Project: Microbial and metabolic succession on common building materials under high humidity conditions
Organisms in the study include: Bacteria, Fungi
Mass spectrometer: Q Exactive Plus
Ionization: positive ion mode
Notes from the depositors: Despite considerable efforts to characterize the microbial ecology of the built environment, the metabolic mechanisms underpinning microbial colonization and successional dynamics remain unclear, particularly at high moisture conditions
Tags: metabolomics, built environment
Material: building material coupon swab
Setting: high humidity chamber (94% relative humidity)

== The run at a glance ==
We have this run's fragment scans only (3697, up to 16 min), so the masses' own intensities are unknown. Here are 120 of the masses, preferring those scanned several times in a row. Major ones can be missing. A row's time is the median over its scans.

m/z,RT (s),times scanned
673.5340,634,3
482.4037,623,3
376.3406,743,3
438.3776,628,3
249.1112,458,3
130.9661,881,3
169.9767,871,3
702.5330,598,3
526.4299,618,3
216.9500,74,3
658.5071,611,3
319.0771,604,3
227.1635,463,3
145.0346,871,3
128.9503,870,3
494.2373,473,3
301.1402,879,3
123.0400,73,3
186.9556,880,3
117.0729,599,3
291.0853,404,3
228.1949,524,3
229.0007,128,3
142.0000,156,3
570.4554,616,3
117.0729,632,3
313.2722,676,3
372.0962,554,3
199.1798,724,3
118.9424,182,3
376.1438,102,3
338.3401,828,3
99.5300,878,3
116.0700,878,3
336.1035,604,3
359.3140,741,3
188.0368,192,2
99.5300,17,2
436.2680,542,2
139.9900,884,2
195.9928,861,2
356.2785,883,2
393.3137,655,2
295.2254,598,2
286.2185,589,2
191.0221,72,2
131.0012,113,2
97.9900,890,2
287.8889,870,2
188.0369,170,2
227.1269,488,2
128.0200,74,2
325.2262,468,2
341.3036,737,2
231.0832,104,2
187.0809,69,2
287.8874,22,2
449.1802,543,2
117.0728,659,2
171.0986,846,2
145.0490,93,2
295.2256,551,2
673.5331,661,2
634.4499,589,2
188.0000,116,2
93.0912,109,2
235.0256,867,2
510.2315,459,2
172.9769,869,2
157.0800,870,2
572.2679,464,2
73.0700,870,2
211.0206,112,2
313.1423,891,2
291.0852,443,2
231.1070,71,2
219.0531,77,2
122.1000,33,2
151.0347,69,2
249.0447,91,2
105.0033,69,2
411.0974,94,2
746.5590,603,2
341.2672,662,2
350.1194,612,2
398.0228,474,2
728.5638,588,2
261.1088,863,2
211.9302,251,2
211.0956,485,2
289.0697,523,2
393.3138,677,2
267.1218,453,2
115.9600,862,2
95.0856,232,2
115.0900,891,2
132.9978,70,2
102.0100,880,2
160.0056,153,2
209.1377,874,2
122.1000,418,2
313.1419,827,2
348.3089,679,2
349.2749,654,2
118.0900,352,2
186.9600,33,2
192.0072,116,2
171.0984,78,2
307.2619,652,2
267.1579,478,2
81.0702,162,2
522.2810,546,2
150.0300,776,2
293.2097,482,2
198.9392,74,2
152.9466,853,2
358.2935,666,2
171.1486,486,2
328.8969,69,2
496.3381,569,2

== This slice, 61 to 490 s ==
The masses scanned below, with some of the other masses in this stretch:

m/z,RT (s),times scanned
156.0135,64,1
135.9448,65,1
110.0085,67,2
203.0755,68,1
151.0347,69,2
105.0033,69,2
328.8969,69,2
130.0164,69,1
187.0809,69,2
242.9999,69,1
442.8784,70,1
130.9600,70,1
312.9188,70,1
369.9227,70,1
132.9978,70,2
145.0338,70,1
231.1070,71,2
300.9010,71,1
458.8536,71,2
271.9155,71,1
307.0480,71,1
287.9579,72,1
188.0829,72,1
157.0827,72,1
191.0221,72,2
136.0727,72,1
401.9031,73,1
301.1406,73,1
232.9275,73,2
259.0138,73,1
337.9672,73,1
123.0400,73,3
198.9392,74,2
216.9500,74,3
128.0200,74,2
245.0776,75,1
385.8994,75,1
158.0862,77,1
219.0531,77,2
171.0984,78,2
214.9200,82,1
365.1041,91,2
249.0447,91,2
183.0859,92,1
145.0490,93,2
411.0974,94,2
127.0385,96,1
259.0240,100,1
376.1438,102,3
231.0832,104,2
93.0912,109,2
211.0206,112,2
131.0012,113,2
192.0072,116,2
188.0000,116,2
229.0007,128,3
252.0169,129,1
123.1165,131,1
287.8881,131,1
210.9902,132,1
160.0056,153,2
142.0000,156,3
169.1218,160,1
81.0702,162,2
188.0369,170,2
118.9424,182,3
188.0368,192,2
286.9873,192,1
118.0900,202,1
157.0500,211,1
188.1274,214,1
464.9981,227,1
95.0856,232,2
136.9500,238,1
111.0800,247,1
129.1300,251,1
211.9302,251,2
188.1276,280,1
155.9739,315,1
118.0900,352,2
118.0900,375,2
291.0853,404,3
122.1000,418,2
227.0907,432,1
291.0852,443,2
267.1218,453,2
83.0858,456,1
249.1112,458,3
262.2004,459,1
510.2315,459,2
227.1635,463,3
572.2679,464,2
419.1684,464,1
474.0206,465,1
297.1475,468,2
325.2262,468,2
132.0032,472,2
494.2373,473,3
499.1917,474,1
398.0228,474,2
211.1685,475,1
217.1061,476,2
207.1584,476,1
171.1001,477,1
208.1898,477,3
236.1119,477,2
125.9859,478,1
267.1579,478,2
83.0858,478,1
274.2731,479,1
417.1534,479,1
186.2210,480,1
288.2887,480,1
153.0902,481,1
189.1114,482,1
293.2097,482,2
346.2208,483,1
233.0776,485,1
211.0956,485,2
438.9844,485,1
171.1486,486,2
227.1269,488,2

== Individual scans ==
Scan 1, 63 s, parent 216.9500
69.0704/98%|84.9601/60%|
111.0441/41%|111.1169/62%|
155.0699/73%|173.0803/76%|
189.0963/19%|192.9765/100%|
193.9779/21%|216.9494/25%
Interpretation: No formula scored well. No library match.

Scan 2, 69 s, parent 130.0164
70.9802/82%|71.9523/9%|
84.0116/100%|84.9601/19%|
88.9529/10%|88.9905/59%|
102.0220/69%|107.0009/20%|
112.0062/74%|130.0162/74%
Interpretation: Mass differences fit H2O to 112.0062, CO to 102.0220, C2H7N to 84.9601, CH2O2 to 84.0116. No formula scored well. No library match.

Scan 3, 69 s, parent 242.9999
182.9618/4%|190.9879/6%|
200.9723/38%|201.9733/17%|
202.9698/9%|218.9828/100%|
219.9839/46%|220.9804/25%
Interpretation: Reads as inorganic or metal-containing ion.

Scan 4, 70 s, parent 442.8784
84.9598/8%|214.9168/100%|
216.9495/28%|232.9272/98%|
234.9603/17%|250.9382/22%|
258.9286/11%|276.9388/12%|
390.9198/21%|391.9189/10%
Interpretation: Reads as inorganic or metal-containing ion.

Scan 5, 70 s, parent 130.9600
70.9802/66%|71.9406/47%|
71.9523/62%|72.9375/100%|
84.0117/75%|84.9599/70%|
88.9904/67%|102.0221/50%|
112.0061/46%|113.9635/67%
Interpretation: Reads as inorganic or metal-containing ion.

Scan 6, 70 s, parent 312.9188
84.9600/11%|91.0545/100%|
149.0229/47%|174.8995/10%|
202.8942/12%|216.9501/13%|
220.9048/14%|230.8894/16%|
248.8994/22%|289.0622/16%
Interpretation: Reads as inorganic or metal-containing ion.

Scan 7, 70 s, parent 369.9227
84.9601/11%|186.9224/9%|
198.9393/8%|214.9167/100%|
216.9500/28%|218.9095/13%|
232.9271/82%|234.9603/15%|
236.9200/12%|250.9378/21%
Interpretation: Reads as inorganic or metal-containing ion.

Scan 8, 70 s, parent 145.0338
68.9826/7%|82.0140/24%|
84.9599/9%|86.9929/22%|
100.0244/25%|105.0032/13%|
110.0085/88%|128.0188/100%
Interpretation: Likely magnesium adduct ion: MgC4H9O4+.

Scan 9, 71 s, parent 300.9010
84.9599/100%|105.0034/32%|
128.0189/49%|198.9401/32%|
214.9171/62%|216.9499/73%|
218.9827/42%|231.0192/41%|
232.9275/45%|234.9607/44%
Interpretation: Reads as inorganic or metal-containing ion.

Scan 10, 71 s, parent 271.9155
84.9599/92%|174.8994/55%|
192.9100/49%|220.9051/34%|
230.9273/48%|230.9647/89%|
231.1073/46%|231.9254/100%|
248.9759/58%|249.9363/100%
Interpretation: Reads as inorganic or metal-containing ion.

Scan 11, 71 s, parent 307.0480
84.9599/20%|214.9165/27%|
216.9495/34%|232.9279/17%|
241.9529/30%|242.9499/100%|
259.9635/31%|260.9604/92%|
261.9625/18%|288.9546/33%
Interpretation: Reads as inorganic or metal-containing ion.

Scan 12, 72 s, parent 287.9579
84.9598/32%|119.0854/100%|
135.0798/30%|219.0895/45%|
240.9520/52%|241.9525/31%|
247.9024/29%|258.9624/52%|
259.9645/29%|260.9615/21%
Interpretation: Reads as inorganic or metal-containing ion.

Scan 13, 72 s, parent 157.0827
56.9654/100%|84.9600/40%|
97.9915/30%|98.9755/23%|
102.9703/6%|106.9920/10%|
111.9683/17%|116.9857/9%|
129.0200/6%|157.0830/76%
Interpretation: Best ion formula, uncertain: C6H14NaO3+. This scan alone may not settle the call. Much of the strong signal is not assigned to this ion.

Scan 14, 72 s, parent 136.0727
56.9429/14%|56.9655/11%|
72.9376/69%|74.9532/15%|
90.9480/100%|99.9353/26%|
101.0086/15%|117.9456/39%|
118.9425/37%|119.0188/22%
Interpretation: The ion is C6H11NNaO+. This ion alone may not settle the call. Much of the strong signal is not assigned to this ion.

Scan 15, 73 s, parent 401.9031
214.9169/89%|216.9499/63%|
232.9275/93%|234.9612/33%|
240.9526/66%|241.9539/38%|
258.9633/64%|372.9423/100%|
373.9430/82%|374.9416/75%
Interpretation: Reads as inorganic or metal-containing ion.

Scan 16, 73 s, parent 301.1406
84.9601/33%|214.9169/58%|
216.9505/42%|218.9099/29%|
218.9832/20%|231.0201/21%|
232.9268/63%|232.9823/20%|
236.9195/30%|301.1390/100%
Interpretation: Best ion formula, uncertain: C16H22NaO4+. This ion alone may not settle the call. Much of the strong signal is not assigned to this ion.

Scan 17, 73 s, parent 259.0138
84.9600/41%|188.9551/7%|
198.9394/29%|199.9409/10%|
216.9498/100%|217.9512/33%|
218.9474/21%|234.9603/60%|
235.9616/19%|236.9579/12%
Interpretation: Reads as inorganic or metal-containing ion.

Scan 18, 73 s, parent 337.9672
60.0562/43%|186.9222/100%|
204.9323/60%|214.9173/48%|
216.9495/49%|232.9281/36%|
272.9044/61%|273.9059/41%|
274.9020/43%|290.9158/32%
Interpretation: Reads as inorganic or metal-containing ion.

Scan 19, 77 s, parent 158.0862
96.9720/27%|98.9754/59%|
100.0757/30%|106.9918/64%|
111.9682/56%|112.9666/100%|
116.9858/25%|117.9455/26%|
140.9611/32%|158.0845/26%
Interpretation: Best ion formula, uncertain: C6H14NaO3+. The selected precursor is its M+1 isotope peak.

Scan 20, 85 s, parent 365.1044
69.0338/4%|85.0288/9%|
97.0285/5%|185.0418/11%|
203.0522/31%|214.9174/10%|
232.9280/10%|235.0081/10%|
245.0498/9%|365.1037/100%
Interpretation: Ion C12H22NaO11+, likely [M+Na]+ of C12H22O11; structure open.
Peak formulas, by exact mass: 365.1037 = C12H22NaO11+ precursor | 245.0498 = C6H13O10+ loss of C6H9NaO | 203.0522 = C6H12NaO6+ loss of C6H10O5 | 185.0418 = C6H10NaO5+ loss of C6H12O6 | 97.0285 = C5H5O2+ | 85.0288 = C4H5O2+ | 69.0338 = C4H5O+

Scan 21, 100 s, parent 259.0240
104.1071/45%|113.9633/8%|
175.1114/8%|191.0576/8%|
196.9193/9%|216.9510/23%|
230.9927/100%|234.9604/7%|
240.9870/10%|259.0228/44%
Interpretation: Mass differences fit C2H4 to 230.9927. No formula scored well. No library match.

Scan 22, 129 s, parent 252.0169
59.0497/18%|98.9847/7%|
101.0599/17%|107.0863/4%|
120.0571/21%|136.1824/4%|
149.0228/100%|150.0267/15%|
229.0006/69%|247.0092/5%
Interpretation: By mass alone: 101.0599 C5H9O2+, 59.0497 C3H7O+. No formula scored well. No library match.

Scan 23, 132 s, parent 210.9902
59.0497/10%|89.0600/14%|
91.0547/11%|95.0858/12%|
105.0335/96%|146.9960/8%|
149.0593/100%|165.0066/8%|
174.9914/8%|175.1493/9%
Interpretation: By mass alone: 59.0497 C3H7O+. No formula scored well. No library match.

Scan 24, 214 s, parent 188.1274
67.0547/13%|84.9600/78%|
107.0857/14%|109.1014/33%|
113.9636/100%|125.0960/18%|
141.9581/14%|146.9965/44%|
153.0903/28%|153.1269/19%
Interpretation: Ion C9H18NO3+, likely [M+NH4]+ of C9H14O3; structure open. Much of the strong signal is not assigned to this ion.

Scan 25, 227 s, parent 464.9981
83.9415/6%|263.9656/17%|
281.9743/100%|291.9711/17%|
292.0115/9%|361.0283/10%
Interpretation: Reads as inorganic or metal-containing ion.

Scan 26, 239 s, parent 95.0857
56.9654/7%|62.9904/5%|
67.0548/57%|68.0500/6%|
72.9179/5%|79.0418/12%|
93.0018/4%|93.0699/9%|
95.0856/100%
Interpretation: Ion C7H11+, likely [M+H-H2O]+ of C7H12O; structure open. This scan alone may not settle the call.
Peak formulas, by exact mass: 95.0856 = C7H11+ precursor | 67.0548 = C5H7+ loss of C2H4
Chance of each structure for C7H12O [M+H-H2O]+: 19% 2E,4Z-Heptadien-1-ol, CCC=CC=CCO | 81% none of these

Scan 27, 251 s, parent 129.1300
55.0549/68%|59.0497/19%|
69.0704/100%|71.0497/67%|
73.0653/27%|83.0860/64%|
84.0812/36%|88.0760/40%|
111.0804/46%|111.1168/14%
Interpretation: By mass alone: 55.0549 C4H7+. No formula scored well. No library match.

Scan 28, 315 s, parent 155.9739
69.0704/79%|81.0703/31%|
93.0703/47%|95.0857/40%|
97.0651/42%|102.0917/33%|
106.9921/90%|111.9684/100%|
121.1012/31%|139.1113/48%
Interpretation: No formula scored well. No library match.

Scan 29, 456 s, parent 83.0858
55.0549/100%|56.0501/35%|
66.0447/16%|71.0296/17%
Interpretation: The ion is C6H11+. This scan alone may not settle the call.
Peak formulas, by exact mass: 55.0549 = C4H7+ loss of C2H4
Chance of each structure for C6H12O [M+H-H2O]+: 33% 3-Hexen-1-ol, CCC=CCCO | 7% 1-hexen-3-ol, C=CC(O)CCC | 6% Cyclohexanol, OC1CCCCC1 | 54% none of these

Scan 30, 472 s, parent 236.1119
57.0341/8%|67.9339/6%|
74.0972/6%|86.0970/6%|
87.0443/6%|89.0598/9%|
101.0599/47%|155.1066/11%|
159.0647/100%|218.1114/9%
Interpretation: Likely triacetin, CC(=O)OCC(COC(C)=O)OC(C)=O (C9H14O6, [M+NH4]+). Likely class: Carboxylic acids and derivatives.
Peak formulas, by exact mass: 159.0647 = C7H11O4+ loss of C2H7NO2 | 101.0599 = C5H9O2+ loss of C4H9NO4 | 89.0598 = C4H9O2+ loss of C5H9NO4 | 87.0443 = C4H7O2+ loss of C5H11NO4 | 57.0341 = C3H5O+ loss of C6H13NO5
Chance of each structure for C9H14O6 [M+NH4]+: 72% triacetin, CC(=O)OCC(COC(C)=O)OC(C)=O | 6% 1,1-diacetyloxypropan-2-yl acetate, CC(=O)OC(C)C(OC(C)=O)OC(C)=O | 22% none of these

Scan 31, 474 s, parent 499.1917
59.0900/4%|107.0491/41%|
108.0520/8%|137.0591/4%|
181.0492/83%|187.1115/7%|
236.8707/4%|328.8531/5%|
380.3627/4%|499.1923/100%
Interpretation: Best ion formula, uncertain: C25H32NaO9+.
Peak formulas, by exact mass: 499.1923 = C25H32NaO9+ precursor | 187.1115 = C13H15O+ | 181.0492 = C9H9O4+ | 137.0591 = C8H9O2+ | 107.0491 = C7H7O+
Chance of each structure for C25H32O9 [M+Na]+: 24% O=C(CCc1ccc(O)cc1)CC(CCc1ccc(O)cc1)OC1OC(CO)C(O)C(O)C1O | 76% none of these

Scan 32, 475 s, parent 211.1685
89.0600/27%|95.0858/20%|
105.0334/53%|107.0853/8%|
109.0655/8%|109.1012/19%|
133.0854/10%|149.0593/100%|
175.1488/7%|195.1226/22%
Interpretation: Ion C13H23O2+, likely [M+H]+ of C13H22O2; structure open. Much of the strong signal is not assigned to this ion.

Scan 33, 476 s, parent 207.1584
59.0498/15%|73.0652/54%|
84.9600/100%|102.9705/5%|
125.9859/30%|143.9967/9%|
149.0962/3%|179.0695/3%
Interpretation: Ion C10H23O4+, likely [M+H]+ of C10H22O4; structure open. Much of the strong signal is not assigned to this ion.

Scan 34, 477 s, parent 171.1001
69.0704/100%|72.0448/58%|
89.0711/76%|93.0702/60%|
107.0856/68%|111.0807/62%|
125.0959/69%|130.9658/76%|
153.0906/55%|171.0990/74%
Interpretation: Mass differences fit H2O to 153.0906, CH2O2 to 125.0959, CH2O2 + H2O to 107.0856. By mass alone: 111.0807 C7H11O+, 107.0856 C8H11+, 93.0702 C7H9+, 69.0704 C5H9+. No formula scored well. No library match.

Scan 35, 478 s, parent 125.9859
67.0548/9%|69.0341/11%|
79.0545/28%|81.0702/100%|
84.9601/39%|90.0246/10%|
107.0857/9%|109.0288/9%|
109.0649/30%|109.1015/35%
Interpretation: No formula scored well. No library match.

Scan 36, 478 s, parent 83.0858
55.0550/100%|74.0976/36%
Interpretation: The ion is C6H11+. This scan alone may not settle the call.
Peak formulas, by exact mass: 55.0550 = C4H7+ loss of C2H4
Chance of each structure for C6H12O [M+H-H2O]+: 33% 3-Hexen-1-ol, CCC=CCCO | 7% 1-hexen-3-ol, C=CC(O)CCC | 6% Cyclohexanol, OC1CCCCC1 | 54% none of these

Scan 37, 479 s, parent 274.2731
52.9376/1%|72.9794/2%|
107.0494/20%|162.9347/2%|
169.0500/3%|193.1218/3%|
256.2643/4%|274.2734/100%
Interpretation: The ion is C16H36NO2+.

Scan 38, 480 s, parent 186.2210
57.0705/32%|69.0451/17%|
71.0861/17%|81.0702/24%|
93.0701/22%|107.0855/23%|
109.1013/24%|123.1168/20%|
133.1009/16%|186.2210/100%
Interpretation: The ion is C12H28N+.

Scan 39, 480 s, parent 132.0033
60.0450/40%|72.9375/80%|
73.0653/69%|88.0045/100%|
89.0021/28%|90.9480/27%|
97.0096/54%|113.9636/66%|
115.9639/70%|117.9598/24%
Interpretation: No formula scored well. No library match.

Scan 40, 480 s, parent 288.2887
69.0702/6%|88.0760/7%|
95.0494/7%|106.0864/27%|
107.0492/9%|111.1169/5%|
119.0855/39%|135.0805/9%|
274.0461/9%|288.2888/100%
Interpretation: The ion is C17H38NO2+.

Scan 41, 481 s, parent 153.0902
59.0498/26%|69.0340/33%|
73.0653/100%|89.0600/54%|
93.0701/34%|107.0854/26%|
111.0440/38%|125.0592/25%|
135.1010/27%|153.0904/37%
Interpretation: Ion C9H13O2+, likely [M+H]+ of C9H12O2; structure open.
Peak formulas, by exact mass: 153.0904 = C9H13O2+ precursor | 125.0592 = C7H9O2+ loss of C2H4 | 111.0440 = C6H7O2+ loss of C3H6 | 107.0854 = C8H11+ loss of CH2O2 | 93.0701 = C7H9+ loss of C2H4O2 | 73.0653 = C4H9O+ loss of C5H4O | 69.0340 = C4H5O+ loss of C5H8O | 59.0498 = C3H7O+ loss of C6H6O

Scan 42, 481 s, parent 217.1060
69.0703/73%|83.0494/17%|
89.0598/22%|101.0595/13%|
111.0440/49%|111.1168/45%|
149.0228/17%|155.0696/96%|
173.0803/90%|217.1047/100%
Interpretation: Candidate ion formulas, none certain: C10H17O5+, score 0.84; C9H14N4NaO+, score 0.16. If right, neutral C10H16O5, [M+H]+. Assuming C10H17O5+: peaks explained: 173.0803 C8H13O4+, 155.0696 C8H11O3+, 111.1168 C8H15+, 111.0440 C6H7O2+, 101.0595 C5H9O2+, 89.0598 C4H9O2+, 83.0494 C5H7O+, 69.0703 C5H9+. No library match.

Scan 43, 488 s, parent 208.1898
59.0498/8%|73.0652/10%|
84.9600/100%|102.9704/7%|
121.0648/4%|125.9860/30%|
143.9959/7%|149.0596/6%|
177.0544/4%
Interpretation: Best ion formula, uncertain: C10H26NO3+. This scan alone may not settle the call. Much of the strong signal is not assigned to this ion.

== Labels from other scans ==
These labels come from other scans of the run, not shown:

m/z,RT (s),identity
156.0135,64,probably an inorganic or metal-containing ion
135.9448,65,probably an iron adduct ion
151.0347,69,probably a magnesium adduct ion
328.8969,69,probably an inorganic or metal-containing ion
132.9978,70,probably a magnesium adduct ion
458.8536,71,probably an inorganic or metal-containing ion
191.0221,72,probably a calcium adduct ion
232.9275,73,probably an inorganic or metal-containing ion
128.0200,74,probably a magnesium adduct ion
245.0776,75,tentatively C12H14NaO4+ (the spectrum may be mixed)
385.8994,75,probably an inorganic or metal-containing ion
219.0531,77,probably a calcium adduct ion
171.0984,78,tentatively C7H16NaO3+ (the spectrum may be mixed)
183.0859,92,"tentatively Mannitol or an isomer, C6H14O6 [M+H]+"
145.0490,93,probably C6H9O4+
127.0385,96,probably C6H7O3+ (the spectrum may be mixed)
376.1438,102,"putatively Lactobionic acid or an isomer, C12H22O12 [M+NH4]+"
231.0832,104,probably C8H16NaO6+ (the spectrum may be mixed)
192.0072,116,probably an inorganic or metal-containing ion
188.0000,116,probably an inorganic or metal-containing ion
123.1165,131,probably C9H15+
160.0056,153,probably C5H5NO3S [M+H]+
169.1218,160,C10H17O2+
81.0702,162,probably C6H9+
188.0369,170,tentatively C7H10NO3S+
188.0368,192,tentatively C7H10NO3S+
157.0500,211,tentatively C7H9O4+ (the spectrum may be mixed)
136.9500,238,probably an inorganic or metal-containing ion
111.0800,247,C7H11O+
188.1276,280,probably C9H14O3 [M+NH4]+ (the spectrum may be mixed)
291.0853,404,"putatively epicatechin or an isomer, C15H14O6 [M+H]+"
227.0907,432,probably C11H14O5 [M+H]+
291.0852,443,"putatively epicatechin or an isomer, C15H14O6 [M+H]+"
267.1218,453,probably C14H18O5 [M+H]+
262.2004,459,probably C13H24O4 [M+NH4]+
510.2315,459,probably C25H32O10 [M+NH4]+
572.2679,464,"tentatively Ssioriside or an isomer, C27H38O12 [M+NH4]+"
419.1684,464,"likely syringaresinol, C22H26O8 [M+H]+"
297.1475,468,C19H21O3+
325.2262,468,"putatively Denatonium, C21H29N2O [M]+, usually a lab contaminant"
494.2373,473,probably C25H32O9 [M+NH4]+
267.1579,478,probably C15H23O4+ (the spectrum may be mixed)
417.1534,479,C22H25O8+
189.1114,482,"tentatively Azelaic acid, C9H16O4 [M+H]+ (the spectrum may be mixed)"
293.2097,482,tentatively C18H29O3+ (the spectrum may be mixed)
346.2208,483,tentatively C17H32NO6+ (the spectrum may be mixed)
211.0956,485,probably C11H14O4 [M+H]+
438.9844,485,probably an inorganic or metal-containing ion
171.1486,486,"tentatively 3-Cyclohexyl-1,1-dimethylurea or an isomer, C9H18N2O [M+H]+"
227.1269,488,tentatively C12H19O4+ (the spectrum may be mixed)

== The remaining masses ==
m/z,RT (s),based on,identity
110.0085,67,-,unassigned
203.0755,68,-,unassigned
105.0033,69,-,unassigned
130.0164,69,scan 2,unassigned
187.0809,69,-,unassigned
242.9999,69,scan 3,probably an inorganic or metal-containing ion
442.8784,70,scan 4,probably an inorganic or metal-containing ion
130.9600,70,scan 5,probably an inorganic or metal-containing ion
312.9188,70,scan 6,probably an inorganic or metal-containing ion
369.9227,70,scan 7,probably an inorganic or metal-containing ion
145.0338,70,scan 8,probably a magnesium adduct ion
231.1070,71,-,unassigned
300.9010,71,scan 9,probably an inorganic or metal-containing ion
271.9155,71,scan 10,probably an inorganic or metal-containing ion
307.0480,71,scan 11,probably an inorganic or metal-containing ion
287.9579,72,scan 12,probably an inorganic or metal-containing ion
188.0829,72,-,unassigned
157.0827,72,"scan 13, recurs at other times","tentatively C6H14NaO3+ (the spectrum may be mixed) (perhaps background, or a peak's tail)"
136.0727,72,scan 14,probably C6H11NNaO+ (the spectrum may be mixed)
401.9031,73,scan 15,probably an inorganic or metal-containing ion
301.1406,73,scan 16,tentatively C16H22NaO4+ (the spectrum may be mixed)
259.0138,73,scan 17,probably an inorganic or metal-containing ion
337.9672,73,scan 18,probably an inorganic or metal-containing ion
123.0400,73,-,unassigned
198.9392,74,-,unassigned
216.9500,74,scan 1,unassigned
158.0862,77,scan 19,perhaps an isotope peak of C6H14NaO3+
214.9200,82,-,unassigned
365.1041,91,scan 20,probably C12H22O11 [M+Na]+
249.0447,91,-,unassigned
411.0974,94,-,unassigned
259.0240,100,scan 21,unassigned
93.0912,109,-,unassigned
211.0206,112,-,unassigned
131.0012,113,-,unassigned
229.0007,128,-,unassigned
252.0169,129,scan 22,unassigned
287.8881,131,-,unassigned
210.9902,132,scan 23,unassigned
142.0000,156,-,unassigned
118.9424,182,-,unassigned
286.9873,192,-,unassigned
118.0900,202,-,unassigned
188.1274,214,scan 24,probably C9H14O3 [M+NH4]+ (the spectrum may be mixed)
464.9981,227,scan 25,probably an inorganic or metal-containing ion
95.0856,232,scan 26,probably C7H12O [M+H-H2O]+
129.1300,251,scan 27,unassigned
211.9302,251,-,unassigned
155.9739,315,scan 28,unassigned
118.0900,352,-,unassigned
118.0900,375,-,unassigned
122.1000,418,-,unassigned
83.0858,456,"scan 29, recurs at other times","probably C6H11+ (perhaps background, or a peak's tail)"
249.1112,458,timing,probably [M+H-H2O]+ of the molecule that gives 267.1218 (C14H18O5)
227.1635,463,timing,probably [M+H-H2O]+ of the molecule that gives 262.2004 (C13H24O4)
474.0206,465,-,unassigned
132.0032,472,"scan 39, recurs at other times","unassigned (perhaps background, or a peak's tail)"
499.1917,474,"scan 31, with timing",probably [M+Na]+ of the molecule that gives 494.2373 (C25H32O9)
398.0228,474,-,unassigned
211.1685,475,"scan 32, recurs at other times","probably C13H22O2 [M+H]+ (the spectrum may be mixed) (perhaps background, or a peak's tail)"
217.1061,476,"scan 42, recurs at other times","unassigned (perhaps background, or a peak's tail)"
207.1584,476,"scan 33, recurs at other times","probably C10H22O4 [M+H]+ (the spectrum may be mixed) (perhaps background, or a peak's tail)"
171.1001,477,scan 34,unassigned
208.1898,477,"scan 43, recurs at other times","tentatively C10H26NO3+ (the spectrum may be mixed) (perhaps background, or a peak's tail)"
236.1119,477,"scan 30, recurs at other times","likely triacetin, C9H14O6 [M+NH4]+ (perhaps background, or a peak's tail)"
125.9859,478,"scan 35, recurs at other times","unassigned (perhaps background, or a peak's tail)"
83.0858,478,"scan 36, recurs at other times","probably C6H11+ (perhaps background, or a peak's tail)"
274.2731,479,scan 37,probably C16H36NO2+
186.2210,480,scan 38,probably C12H28N+
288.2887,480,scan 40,probably C17H38NO2+
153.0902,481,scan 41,probably C9H12O2 [M+H]+
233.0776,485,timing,probably [M+Na]+ of the molecule that gives 211.0956 (C11H14O4)

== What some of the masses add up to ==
- At 453 s, 2 masses probably come from one molecule, C14H18O5: 267.1218 [M+H]+ and 249.1112 [M+H-H2O]+.
- At 459 s, 2 masses probably come from one molecule, C13H24O4: 262.2004 [M+NH4]+ and 227.1635 [M+H-H2O]+.
- At 473 s, 2 masses probably come from one molecule, C25H32O9: 494.2373 [M+NH4]+ and 499.1917 [M+Na]+.
- At 485 s, 2 masses probably come from one molecule, C11H14O4: 211.0956 [M+H]+ and 233.0776 [M+Na]+.